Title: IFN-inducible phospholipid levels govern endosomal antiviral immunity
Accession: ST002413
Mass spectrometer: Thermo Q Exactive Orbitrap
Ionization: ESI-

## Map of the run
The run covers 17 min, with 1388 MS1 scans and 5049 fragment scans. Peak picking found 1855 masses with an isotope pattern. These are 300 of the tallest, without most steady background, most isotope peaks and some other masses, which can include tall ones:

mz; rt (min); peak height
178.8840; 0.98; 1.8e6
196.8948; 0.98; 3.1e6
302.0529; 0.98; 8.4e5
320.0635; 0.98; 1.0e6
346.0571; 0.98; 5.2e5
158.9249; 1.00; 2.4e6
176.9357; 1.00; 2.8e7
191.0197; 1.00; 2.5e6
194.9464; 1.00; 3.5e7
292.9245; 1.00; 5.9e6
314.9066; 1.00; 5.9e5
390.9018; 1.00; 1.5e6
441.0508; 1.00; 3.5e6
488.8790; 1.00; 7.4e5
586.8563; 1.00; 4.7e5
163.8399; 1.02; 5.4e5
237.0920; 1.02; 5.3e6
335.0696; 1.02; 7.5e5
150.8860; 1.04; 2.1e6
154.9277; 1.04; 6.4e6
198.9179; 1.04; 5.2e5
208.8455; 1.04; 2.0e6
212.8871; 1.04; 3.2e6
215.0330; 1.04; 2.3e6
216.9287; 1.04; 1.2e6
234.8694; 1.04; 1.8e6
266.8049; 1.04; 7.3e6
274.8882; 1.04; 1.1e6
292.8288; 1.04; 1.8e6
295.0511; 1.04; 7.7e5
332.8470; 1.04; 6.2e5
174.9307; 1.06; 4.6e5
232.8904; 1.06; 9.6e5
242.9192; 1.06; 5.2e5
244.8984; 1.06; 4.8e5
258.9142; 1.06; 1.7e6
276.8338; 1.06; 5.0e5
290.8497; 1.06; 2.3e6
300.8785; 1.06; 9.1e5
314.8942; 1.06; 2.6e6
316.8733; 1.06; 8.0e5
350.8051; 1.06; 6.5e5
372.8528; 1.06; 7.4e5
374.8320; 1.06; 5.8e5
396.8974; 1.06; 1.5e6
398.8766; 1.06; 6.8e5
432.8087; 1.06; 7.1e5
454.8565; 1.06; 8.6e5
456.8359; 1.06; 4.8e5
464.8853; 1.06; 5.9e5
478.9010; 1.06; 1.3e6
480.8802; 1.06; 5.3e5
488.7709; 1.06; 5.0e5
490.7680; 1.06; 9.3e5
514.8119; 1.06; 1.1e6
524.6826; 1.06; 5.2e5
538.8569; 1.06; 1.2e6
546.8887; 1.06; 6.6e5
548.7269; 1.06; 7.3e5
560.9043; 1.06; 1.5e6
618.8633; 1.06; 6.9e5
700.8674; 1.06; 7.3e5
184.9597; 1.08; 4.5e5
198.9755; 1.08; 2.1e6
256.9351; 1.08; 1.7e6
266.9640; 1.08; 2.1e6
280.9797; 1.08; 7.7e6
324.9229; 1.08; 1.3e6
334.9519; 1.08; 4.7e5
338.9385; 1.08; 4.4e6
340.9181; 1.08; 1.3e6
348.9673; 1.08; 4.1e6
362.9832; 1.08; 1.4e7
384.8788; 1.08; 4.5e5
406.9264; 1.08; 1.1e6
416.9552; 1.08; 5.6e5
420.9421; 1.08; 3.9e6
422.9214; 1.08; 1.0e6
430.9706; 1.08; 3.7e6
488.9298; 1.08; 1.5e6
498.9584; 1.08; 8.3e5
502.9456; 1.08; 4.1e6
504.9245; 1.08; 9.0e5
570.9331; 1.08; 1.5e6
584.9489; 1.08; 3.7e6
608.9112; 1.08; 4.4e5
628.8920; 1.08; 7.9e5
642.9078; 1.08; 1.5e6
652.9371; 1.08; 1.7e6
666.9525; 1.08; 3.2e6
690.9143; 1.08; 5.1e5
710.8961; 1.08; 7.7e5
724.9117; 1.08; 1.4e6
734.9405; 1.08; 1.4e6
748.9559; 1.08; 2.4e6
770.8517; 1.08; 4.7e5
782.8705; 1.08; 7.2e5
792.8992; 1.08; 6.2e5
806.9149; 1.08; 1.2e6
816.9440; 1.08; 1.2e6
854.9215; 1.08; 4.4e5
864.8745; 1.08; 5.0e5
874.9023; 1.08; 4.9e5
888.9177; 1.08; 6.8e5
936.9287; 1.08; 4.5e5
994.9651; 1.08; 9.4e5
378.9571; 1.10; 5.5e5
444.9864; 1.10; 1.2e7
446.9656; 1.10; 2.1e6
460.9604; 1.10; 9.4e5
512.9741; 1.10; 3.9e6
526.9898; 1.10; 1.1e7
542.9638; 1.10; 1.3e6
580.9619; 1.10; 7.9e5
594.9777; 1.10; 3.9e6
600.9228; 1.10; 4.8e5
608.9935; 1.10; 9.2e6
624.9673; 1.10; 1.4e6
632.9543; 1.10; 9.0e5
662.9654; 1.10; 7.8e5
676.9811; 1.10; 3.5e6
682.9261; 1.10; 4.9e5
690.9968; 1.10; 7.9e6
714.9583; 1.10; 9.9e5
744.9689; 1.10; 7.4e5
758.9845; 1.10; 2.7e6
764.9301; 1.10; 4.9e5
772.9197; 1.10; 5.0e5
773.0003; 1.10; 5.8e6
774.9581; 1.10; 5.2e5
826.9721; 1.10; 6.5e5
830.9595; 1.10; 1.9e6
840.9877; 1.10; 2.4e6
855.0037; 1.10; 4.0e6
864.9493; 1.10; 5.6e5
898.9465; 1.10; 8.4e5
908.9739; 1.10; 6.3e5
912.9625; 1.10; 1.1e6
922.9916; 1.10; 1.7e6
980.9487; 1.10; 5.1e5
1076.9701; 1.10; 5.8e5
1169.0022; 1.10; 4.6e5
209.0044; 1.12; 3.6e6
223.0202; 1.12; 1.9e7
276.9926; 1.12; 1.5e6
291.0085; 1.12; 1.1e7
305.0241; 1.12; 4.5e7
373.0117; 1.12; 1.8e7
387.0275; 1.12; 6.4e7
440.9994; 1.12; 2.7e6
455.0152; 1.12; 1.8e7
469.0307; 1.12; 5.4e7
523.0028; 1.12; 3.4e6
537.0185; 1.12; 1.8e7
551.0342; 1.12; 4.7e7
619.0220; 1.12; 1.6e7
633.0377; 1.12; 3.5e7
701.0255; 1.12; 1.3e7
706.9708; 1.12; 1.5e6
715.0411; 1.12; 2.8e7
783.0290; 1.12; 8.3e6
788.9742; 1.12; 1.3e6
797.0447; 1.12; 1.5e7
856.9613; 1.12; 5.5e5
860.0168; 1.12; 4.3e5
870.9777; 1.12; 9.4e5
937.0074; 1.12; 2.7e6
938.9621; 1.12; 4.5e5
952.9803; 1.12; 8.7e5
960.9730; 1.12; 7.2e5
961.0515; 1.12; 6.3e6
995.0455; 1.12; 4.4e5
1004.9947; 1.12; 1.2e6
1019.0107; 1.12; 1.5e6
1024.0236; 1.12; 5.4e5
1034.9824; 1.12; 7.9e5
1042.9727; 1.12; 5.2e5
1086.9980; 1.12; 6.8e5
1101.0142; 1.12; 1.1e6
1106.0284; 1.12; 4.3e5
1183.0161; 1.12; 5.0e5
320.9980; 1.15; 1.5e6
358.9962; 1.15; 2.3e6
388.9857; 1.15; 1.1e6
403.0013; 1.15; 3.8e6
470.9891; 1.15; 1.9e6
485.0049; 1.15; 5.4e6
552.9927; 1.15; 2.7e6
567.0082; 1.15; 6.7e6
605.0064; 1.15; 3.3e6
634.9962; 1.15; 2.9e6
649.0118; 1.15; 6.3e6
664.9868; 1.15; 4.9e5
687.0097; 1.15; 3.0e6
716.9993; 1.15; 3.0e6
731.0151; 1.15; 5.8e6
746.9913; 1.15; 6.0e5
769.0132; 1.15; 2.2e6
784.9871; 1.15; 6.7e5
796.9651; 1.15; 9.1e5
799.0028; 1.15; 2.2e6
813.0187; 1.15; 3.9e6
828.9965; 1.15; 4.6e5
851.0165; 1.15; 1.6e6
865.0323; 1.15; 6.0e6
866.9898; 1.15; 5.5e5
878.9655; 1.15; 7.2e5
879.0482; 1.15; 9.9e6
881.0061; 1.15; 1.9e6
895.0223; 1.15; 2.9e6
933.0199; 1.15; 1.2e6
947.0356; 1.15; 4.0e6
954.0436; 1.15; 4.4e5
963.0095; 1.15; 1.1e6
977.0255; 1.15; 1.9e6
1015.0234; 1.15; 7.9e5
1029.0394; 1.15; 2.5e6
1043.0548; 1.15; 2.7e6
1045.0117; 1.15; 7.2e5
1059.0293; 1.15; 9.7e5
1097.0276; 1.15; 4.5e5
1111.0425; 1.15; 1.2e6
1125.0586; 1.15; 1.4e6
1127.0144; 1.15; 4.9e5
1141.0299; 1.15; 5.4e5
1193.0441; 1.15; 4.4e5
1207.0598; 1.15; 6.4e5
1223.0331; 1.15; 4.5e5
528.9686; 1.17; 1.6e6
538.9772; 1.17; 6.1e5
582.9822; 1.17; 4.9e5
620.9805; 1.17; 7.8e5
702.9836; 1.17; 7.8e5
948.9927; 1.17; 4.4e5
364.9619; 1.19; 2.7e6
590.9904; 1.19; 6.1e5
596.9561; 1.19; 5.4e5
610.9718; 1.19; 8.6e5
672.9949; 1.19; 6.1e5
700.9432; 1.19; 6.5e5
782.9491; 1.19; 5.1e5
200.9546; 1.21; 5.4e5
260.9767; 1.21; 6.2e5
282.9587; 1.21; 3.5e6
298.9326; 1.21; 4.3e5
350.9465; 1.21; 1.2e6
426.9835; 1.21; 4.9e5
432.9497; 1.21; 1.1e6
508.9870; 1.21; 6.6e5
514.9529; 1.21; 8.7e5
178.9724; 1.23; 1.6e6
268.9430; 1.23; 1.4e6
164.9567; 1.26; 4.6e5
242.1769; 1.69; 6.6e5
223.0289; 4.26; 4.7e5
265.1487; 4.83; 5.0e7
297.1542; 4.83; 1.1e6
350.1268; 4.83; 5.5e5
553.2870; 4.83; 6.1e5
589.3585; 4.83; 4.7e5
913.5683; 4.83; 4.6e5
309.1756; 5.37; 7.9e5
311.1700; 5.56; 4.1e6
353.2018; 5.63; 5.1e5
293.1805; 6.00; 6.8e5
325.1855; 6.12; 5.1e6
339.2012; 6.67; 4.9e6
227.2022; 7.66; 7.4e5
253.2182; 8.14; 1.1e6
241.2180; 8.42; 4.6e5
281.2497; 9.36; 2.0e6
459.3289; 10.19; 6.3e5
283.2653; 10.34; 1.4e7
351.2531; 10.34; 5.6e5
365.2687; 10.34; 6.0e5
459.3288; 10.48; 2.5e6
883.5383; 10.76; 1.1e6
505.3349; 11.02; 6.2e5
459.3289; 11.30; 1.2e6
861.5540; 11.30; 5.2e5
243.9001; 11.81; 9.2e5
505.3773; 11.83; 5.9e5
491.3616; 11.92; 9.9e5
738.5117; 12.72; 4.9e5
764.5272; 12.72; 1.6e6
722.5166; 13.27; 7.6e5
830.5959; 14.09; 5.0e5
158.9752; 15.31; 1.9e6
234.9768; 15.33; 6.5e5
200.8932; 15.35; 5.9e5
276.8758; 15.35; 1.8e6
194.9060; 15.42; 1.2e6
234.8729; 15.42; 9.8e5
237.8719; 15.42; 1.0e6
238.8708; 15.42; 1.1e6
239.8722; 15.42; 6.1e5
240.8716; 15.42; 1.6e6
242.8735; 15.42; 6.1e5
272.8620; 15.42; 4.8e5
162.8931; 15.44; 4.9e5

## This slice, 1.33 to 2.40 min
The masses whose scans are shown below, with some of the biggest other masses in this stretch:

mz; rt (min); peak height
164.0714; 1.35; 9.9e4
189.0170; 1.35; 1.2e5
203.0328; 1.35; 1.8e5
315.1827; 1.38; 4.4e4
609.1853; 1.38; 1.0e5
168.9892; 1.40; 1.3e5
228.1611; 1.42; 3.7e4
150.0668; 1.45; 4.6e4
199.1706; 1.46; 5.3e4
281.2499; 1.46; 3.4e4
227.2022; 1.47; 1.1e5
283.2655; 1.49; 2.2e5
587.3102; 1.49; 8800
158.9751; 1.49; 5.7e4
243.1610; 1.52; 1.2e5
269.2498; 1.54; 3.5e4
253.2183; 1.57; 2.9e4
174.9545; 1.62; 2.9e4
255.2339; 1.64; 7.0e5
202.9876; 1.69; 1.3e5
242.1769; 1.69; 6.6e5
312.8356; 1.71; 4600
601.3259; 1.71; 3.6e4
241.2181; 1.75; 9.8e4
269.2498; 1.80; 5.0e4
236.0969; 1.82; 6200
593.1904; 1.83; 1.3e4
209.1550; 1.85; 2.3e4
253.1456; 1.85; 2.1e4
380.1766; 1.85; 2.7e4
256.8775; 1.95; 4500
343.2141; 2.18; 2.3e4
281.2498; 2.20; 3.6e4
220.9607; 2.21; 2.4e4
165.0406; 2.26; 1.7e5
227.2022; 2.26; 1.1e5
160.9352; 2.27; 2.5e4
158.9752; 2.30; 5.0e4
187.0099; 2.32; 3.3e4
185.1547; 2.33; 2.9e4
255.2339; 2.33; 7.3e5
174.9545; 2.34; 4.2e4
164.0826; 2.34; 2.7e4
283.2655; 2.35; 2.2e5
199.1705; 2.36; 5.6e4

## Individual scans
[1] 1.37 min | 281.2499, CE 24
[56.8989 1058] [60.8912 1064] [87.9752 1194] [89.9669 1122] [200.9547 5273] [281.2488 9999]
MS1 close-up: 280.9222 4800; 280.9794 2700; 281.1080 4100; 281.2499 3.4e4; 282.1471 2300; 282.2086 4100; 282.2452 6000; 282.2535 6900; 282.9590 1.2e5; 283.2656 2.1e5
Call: Ion formula probably C18H33O2-.

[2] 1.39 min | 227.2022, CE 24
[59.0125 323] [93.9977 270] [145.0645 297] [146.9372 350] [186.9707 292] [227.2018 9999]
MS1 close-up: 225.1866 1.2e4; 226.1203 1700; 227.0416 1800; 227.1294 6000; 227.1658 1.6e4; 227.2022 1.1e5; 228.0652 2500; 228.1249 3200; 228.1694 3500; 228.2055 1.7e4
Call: The ion is C14H27O2-. This scan alone may not settle the call.

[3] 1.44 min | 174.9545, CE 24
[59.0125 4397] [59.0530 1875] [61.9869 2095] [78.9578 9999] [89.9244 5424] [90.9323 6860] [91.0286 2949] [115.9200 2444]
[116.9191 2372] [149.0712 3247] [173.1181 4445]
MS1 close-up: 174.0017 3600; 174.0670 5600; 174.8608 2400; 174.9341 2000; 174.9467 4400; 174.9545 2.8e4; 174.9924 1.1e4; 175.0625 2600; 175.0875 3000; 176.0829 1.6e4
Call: Reads as inorganic or metal-containing ion. This scan alone may not settle the call.

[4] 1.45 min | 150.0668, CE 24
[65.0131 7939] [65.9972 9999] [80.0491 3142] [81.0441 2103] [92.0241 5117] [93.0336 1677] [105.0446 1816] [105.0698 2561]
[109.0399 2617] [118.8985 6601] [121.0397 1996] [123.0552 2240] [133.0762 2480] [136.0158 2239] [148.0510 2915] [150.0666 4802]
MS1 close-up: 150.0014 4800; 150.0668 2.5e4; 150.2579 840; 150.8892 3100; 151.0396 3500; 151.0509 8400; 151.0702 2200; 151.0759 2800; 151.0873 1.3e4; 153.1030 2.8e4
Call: Mass differences fit HCN to 123.0552, CH3NO to 105.0446.

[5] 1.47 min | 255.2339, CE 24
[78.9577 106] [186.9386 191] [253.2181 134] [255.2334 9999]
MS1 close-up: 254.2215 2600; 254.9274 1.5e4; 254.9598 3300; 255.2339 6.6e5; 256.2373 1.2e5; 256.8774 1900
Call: The ion is C16H31O2-. This scan alone may not settle the call.

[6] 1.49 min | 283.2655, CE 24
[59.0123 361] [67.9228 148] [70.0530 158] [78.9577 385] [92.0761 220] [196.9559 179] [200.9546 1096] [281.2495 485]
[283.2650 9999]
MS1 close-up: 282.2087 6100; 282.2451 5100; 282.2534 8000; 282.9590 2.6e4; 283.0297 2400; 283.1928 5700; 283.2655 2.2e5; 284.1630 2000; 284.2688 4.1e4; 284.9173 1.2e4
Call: C18H35O2-; most likely C18H36O2 as [M-H]-. No structure assigned.

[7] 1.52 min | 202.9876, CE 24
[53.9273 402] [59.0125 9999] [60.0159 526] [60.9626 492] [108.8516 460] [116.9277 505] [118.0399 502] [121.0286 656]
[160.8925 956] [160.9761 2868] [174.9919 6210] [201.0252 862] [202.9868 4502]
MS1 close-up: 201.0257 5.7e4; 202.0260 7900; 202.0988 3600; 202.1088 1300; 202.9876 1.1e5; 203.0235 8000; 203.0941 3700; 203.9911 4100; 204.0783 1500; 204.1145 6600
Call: Mass differences fit CO to 174.9919, C2H2O to 160.9761.

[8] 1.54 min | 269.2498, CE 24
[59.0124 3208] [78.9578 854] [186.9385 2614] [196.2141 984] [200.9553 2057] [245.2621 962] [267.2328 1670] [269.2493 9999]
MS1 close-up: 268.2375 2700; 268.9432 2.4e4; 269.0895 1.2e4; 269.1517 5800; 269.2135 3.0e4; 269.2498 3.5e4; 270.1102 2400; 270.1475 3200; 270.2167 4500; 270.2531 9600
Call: Ion formula probably C17H33O2-. The spectrum may be mixed.

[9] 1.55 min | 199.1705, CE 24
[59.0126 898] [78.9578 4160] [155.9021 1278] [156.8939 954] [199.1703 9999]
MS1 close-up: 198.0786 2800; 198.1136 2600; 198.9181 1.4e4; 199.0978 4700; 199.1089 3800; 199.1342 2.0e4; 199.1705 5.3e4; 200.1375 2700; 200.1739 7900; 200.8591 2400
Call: Ion formula probably C12H23O2-. This scan alone may not settle the call.

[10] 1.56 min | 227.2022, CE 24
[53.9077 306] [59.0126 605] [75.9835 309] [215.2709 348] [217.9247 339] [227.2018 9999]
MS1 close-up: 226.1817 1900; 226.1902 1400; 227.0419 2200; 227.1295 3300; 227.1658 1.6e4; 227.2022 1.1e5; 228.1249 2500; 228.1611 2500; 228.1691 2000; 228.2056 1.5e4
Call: Ion formula probably C14H27O2-. This scan alone may not settle the call.

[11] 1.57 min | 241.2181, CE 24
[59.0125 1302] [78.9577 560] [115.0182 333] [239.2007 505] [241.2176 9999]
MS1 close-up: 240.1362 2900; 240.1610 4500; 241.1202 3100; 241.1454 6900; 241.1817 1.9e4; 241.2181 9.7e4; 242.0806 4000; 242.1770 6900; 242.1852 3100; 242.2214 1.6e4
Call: Ion formula probably C15H29O2-. This scan alone may not settle the call.

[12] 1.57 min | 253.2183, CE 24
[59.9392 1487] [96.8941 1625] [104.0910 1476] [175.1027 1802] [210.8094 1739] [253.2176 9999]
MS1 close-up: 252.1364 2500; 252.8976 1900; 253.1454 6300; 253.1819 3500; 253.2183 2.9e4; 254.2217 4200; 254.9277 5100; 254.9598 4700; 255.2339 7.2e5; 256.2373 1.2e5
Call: Ion formula probably C16H29O2-.

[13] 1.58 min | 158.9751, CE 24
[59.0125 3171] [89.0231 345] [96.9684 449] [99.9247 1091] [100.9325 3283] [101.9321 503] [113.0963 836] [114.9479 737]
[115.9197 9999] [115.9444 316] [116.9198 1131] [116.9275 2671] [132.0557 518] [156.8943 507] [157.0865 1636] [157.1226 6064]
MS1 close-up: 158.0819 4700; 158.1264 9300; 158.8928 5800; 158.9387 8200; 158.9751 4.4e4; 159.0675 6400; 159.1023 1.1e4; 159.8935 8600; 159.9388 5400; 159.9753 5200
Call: Reads as inorganic or metal-containing ion.

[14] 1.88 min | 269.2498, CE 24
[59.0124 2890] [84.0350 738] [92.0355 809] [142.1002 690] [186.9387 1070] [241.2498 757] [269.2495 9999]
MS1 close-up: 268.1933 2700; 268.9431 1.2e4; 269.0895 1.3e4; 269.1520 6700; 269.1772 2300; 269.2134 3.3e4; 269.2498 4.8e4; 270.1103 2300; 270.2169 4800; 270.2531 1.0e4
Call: The ion is C17H33O2-. This scan alone may not settle the call. The spectrum may be mixed.

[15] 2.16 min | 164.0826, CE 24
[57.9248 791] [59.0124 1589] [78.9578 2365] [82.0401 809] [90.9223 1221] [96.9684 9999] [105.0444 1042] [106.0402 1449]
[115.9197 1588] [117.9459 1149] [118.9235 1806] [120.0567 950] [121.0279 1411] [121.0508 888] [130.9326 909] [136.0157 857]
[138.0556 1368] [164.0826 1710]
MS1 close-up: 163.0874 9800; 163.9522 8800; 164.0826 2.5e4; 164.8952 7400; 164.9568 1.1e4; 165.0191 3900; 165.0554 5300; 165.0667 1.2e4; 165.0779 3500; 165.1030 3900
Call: Unassigned.

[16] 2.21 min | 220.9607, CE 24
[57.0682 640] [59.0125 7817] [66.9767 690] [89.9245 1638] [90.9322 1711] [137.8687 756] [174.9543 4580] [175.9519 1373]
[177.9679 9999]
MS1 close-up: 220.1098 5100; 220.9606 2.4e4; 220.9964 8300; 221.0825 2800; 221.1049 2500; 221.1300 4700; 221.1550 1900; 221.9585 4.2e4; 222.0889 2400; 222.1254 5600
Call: Reads as inorganic or metal-containing ion. The spectrum may be mixed.

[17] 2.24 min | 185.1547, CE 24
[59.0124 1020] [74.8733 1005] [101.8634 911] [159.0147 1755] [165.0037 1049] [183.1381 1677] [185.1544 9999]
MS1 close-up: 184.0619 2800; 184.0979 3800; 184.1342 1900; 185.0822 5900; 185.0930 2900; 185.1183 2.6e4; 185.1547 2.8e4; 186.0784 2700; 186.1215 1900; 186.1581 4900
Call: Ion formula probably C11H21O2-. The spectrum may be mixed.

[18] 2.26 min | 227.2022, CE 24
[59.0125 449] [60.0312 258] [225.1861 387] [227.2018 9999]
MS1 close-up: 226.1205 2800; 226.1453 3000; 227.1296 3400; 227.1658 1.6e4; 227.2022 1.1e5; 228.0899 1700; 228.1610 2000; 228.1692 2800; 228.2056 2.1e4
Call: Ion formula probably C14H27O2-.

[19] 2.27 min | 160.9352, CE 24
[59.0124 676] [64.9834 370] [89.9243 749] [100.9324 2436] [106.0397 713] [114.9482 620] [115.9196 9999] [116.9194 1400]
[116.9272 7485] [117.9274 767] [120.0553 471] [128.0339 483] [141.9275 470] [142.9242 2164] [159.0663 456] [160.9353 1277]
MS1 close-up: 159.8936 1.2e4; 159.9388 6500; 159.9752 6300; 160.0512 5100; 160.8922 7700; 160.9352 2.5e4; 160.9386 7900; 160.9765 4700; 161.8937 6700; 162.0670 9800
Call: Reads as inorganic or metal-containing ion. The spectrum may be mixed.

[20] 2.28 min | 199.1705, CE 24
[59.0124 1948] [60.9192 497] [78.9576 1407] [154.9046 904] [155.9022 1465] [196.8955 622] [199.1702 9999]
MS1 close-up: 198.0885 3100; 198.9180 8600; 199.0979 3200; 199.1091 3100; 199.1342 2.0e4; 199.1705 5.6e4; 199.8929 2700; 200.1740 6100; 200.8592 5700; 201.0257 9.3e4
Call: Ion formula probably C12H23O2-. This scan alone may not settle the call.

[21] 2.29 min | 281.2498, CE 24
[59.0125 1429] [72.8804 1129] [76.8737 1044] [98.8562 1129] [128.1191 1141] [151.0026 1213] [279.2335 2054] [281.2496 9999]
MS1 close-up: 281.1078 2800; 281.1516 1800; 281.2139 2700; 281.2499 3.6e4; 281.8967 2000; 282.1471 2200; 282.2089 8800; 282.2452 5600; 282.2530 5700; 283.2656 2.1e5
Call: Ion formula probably C18H33O2-.

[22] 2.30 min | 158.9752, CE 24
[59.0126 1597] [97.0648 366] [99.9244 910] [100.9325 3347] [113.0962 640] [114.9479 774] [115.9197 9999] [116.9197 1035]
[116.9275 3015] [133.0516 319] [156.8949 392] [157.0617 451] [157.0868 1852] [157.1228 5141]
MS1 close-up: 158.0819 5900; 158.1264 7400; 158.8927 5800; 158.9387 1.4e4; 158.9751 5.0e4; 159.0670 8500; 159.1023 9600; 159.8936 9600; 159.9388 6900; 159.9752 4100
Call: Reads as inorganic or metal-containing ion.

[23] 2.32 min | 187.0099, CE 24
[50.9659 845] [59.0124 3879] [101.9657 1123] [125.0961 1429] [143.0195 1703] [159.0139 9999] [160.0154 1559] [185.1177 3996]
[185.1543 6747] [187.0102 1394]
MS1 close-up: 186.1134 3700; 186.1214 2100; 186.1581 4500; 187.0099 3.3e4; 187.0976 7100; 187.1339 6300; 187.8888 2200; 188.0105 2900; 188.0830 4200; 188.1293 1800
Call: Mass differences fit CO to 159.0139, CO2 to 143.0195.

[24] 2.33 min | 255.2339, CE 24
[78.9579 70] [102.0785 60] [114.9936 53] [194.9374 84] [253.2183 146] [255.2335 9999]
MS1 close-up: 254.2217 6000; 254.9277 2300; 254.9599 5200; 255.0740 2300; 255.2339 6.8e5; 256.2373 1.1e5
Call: Ion formula probably C16H31O2-.

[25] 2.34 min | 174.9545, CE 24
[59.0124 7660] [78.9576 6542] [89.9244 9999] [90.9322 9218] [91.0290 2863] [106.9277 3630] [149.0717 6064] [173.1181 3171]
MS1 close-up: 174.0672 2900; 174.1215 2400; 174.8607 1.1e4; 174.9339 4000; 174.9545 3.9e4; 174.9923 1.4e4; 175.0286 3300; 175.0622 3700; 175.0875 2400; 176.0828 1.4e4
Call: Reads as inorganic or metal-containing ion. The spectrum may be mixed.

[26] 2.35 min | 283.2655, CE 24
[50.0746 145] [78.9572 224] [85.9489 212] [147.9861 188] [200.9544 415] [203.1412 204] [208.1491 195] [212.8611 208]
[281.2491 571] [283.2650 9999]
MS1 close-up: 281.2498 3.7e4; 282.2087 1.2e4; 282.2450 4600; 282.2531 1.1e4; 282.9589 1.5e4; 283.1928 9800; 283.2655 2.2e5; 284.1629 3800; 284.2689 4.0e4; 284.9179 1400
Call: Ion formula probably C18H35O2-.

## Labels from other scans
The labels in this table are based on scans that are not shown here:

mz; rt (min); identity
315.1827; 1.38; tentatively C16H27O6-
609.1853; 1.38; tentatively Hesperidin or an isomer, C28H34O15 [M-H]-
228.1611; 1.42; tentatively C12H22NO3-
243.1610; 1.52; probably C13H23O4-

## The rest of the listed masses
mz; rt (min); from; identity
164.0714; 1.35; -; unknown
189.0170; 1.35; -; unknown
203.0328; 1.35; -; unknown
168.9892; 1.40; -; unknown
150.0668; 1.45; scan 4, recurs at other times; unknown (perhaps background, or a peak's tail)
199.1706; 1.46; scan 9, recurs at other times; tentatively C12H23O2- (perhaps background, or a peak's tail)
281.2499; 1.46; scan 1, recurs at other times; tentatively C18H33O2- (perhaps background, or a peak's tail)
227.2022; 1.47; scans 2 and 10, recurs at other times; probably C14H27O2- (perhaps background, or a peak's tail)
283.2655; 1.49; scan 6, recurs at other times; probably C18H36O2 [M-H]- (perhaps background, or a peak's tail)
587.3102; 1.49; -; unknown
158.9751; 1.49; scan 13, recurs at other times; probably an inorganic or metal-containing ion (perhaps background, or a peak's tail)
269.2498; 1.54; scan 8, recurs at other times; tentatively C17H33O2- (the spectrum may be mixed) (perhaps background, or a peak's tail)
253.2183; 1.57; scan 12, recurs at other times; tentatively C16H29O2- (perhaps background, or a peak's tail)
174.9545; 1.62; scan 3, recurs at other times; probably an inorganic or metal-containing ion (perhaps background, or a peak's tail)
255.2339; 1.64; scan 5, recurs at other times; probably C16H31O2- (perhaps background, or a peak's tail)
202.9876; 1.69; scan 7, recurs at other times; unknown (perhaps background, or a peak's tail)
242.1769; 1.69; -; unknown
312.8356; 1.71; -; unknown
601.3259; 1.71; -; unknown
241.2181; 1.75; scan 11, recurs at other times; tentatively C15H29O2- (perhaps background, or a peak's tail)
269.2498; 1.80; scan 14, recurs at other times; probably C17H33O2- (the spectrum may be mixed) (perhaps background, or a peak's tail)
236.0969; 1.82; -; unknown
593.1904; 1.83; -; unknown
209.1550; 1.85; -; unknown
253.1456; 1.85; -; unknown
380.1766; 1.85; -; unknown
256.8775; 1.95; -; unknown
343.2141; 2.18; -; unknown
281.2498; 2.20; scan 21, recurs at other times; tentatively C18H33O2- (perhaps background, or a peak's tail)
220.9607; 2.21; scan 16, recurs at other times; probably an inorganic or metal-containing ion (perhaps background, or a peak's tail)
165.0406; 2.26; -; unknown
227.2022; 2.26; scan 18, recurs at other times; tentatively C14H27O2- (perhaps background, or a peak's tail)
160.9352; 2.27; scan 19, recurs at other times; probably an inorganic or metal-containing ion (perhaps background, or a peak's tail)
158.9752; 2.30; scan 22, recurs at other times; probably an inorganic or metal-containing ion (perhaps background, or a peak's tail)
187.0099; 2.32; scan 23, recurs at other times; unknown (perhaps background, or a peak's tail)
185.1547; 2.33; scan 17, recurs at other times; tentatively C11H21O2- (the spectrum may be mixed) (perhaps background, or a peak's tail)
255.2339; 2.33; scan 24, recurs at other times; tentatively C16H31O2- (perhaps background, or a peak's tail)
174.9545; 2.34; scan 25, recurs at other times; probably an inorganic or metal-containing ion (perhaps background, or a peak's tail)
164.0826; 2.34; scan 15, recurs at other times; unknown (perhaps background, or a peak's tail)
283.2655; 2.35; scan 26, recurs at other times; tentatively C18H35O2- (perhaps background, or a peak's tail)
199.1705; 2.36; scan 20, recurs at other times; tentatively C12H23O2- (perhaps background, or a peak's tail)